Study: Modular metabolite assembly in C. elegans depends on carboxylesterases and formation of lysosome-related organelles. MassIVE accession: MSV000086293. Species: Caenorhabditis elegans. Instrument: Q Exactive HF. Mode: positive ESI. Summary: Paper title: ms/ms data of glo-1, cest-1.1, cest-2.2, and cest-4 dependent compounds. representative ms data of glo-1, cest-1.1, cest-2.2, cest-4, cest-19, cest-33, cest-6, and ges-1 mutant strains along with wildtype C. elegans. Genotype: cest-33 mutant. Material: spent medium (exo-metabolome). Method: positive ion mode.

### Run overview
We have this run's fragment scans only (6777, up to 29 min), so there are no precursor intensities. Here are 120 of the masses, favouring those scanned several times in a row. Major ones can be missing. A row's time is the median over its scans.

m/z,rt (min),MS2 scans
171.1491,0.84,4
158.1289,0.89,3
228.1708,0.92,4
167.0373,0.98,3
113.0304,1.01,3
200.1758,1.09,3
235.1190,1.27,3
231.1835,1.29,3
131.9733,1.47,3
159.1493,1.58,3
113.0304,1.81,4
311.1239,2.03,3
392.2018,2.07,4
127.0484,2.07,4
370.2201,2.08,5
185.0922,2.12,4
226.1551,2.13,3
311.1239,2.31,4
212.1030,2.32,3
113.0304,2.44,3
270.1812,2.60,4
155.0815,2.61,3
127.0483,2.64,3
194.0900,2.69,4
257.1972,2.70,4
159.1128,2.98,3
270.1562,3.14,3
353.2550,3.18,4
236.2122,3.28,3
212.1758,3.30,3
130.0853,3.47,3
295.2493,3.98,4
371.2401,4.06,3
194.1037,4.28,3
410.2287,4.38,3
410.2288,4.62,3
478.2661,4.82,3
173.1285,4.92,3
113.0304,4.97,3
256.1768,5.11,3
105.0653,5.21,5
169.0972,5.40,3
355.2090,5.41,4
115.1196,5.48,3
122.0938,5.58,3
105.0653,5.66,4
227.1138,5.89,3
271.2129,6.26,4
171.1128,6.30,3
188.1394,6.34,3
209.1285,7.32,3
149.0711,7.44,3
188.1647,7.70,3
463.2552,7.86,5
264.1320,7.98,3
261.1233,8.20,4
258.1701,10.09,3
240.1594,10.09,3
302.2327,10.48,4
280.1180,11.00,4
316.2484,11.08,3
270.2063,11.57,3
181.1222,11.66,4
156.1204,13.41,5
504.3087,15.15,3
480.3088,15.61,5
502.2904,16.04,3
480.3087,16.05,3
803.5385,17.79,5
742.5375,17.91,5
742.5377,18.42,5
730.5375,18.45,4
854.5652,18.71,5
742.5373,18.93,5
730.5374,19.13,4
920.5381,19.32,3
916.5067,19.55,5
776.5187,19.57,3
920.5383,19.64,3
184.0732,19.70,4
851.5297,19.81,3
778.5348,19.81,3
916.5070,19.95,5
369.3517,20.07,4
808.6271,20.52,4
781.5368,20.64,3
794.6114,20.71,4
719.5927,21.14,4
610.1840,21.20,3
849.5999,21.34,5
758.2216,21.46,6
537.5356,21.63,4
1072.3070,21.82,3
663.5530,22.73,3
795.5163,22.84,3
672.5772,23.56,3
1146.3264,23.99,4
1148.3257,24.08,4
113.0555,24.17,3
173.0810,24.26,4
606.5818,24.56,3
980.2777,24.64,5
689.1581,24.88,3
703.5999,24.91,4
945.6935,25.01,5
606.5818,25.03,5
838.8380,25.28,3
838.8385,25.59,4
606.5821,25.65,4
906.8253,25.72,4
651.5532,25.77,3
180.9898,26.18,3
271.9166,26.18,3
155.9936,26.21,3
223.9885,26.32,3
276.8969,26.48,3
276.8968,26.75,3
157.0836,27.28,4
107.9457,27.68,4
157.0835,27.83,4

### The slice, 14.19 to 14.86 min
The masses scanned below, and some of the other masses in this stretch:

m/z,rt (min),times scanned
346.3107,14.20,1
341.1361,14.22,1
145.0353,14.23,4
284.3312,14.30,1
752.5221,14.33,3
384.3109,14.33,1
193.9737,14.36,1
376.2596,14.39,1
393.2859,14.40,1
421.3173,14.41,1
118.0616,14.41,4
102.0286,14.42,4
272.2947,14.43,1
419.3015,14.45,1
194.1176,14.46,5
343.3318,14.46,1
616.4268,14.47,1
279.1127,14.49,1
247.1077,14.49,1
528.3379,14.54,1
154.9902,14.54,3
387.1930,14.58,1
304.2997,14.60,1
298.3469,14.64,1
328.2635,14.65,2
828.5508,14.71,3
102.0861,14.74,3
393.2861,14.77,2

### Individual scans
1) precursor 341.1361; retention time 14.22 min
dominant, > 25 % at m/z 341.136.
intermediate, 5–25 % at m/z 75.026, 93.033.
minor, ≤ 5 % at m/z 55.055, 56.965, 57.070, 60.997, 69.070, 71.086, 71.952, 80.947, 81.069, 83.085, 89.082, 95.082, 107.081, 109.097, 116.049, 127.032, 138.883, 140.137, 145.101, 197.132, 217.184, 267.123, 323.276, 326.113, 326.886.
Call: Best ion formula, uncertain: C18H22NaO5+. Another ion of the same compound would help confirm this.

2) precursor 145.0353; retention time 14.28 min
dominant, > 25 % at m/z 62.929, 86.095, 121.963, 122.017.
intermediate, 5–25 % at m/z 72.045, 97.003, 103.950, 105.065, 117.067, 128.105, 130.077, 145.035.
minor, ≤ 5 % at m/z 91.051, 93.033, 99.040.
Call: Small ions: 72.045 C3H6NO+.

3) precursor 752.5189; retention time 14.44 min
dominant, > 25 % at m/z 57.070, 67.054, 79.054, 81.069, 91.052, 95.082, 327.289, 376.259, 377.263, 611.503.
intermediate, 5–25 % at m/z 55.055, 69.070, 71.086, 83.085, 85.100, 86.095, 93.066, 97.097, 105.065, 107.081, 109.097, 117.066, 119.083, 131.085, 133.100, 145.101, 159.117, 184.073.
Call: Small ions: 133.100 C10H13+, 131.085 C10H11+, 107.081 C3H11N2O2+, 105.065 C3H9N2O2+, 83.085 C6H11+, 81.069 C6H9+, 79.054 C6H7+, 71.086 C5H11+, 69.070 C5H9+, 67.054 C5H7+.

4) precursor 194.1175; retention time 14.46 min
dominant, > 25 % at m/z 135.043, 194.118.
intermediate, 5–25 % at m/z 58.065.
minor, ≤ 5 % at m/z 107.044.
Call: [M]+ of C11H16NO2; best candidate, uncertain: (4-carboxyphenyl)methyl-trimethylazanium, C[N+](C)(C)Cc1ccc(C(=O)O)cc1. (p = 0.58).
Candidates for C11H16NO2 [M]+, with the chance of each: (4-carboxyphenyl)methyl-trimethylazanium, C[N+](C)(C)Cc1ccc(C(=O)O)cc1, p=0.58; (3-carboxyphenyl)methyl-trimethylazanium, C[N+](C)(C)Cc1cccc(C(=O)O)c1, p=0.06; something else, p=0.36
Fragment ions: 58.065 C3H8N+; 135.043 C8H7O2+; 194.118 C11H16NO2+ (precursor)

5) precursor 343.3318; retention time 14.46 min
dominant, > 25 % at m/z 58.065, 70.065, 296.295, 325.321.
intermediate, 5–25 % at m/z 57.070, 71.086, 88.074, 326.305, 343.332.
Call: Likely formula C20H42N2O2 ([M+H]+, ion C20H43N2O2+).

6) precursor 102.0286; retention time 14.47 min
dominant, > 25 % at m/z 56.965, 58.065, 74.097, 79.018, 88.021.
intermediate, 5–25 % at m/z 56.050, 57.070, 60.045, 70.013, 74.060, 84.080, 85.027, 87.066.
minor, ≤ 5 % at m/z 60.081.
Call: No confident match or formula.

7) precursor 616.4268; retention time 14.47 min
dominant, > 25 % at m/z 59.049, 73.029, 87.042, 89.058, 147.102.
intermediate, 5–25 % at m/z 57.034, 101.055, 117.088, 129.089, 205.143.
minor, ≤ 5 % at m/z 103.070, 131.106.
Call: Best ion formula, uncertain: C29H62NO12+. This spectrum alone may not be enough to confirm it. Some main peaks are unassigned, so the spectrum may be mixed.

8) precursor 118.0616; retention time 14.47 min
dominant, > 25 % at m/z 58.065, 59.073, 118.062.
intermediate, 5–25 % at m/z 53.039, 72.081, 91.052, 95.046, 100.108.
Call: Best ion formula, uncertain: C3H8N3O2+. This spectrum alone may not be enough to confirm it.

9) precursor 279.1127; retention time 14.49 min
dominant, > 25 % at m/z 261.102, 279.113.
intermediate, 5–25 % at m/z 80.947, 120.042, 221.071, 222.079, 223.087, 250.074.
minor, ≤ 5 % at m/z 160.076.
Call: Likely formula C17H14N2O2 ([M+H]+, ion C17H15N2O2+). (p = 0.86).
Candidates for C17H14N2O2 [M+H]+, with the chance of each: CCC1(O)c2ccccc2-n2c1nc1ccccc1c2=O (in silico), p=0.12; something else, p=0.88
Fragment ions: 160.076 C10H10NO+; 221.071 C14H9N2O+; 223.087 C14H11N2O+; 261.102 C17H13N2O+; 279.113 C17H15N2O2+ (precursor)

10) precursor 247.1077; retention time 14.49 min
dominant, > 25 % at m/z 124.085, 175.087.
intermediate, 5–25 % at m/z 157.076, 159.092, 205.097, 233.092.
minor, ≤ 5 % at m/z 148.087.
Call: Best ion formula, uncertain: C13H15N2O3+. This spectrum alone may not be enough to confirm it.

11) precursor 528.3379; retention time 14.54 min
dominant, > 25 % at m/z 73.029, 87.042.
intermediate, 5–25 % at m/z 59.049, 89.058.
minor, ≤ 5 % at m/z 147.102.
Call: Likely formula C24H46O11 ([M+NH4]+, ion C24H50NO11+). Some main peaks are unassigned, so the spectrum may be mixed.

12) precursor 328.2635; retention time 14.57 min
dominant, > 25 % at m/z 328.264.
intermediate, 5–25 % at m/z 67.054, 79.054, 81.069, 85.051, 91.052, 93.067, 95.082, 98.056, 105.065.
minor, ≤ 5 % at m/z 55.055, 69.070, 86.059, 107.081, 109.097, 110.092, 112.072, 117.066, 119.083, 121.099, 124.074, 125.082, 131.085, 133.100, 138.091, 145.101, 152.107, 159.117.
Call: Best ion formula, uncertain: C22H34NO+. Another ion of the same compound would help confirm this.

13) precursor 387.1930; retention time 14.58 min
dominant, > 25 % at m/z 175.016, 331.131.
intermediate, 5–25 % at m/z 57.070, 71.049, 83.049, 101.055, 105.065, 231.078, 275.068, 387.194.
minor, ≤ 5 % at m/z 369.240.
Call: Small ions: 105.065 C3H9N2O2+, 83.049 C5H7O+, 71.049 C4H7O+.

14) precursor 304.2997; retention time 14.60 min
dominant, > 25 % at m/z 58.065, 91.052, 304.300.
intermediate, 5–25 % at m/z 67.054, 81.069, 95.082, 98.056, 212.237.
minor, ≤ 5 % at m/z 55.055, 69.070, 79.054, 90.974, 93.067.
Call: Best ion formula, uncertain: C21H38N+. This spectrum alone may not be enough to confirm it.

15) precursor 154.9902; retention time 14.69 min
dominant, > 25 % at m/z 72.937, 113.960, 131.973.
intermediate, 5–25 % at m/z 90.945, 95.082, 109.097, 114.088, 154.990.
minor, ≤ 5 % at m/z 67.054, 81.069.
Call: Likely inorganic or metal-containing ion. (p = 0.80)

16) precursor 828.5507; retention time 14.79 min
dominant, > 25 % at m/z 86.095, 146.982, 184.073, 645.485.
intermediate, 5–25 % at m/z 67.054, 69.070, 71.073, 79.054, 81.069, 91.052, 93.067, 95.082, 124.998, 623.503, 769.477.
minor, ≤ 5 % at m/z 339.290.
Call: Likely formula C46H80NO8P ([M+Na]+, ion C46H80NNaO8P+). (p = 0.83). Likely class: Glycerophospholipids.
Fragment ions: 67.054 C5H7+; 69.070 C5H9+; 79.054 C6H7+; 81.069 C6H9+; 86.095 C5H12N+; 146.982 C2H5NaO4P+; 623.503 C44H65NO+•; 645.485 C43H65O4+

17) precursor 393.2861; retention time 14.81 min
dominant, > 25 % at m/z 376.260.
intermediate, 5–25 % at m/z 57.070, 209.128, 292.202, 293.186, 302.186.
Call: Best ion formula, uncertain: C21H37N4O3+.

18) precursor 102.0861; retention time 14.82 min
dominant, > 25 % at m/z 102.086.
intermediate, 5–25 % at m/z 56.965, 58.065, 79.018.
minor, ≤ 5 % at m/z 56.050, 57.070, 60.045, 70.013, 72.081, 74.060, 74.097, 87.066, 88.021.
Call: Unknown.

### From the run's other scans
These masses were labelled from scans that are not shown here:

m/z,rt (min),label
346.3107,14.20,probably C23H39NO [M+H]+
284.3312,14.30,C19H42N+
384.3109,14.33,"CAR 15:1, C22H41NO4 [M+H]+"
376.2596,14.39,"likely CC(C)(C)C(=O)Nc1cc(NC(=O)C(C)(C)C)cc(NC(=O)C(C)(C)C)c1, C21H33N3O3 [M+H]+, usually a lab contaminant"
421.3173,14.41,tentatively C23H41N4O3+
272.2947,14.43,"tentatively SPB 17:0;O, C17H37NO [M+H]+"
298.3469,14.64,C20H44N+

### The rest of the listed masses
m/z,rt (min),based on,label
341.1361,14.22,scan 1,tentatively C18H22NaO5+
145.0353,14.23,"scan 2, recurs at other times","unassigned (perhaps background, or a peak's tail)"
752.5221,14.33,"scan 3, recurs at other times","unassigned (perhaps background, or a peak's tail)"
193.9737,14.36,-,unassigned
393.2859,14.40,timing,"probably [M+NH4]+ of the molecule that gives 376.2596 (C21H33N3O3), usually a lab contaminant"
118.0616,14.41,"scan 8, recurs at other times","tentatively C3H8N3O2+ (perhaps background, or a peak's tail)"
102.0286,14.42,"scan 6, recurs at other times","unassigned (perhaps background, or a peak's tail)"
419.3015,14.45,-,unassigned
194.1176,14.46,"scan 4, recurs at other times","tentatively (4-carboxyphenyl)methyl-trimethylazanium, C11H16NO2 [M]+, usually a lab contaminant (perhaps background, or a peak's tail)"
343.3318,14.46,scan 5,probably C20H42N2O2 [M+H]+
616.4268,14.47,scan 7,tentatively C29H62NO12+ (the spectrum may be mixed)
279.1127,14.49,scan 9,probably C17H14N2O2 [M+H]+
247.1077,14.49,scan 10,tentatively C13H15N2O3+
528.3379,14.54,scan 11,probably C24H46O11 [M+NH4]+ (the spectrum may be mixed)
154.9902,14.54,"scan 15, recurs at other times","probably an inorganic or metal-containing ion (perhaps background, or a peak's tail)"
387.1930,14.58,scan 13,unassigned
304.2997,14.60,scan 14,tentatively C21H38N+
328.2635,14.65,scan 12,tentatively C22H34NO+
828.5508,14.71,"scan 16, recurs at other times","probably C46H80NO8P [M+Na]+ (perhaps background, or a peak's tail)"
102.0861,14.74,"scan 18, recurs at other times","unassigned (perhaps background, or a peak's tail)"
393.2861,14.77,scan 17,tentatively C21H37N4O3+

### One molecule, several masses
- At 14.39 min, 2 masses probably come from one molecule, likely CC(C)(C)C(=O)Nc1cc(NC(=O)C(C)(C)C)cc(NC(=O)C(C)(C)C)c1 (C21H33N3O3), usually a lab contaminant: 376.2596 [M+H]+ and 393.2859 [M+NH4]+.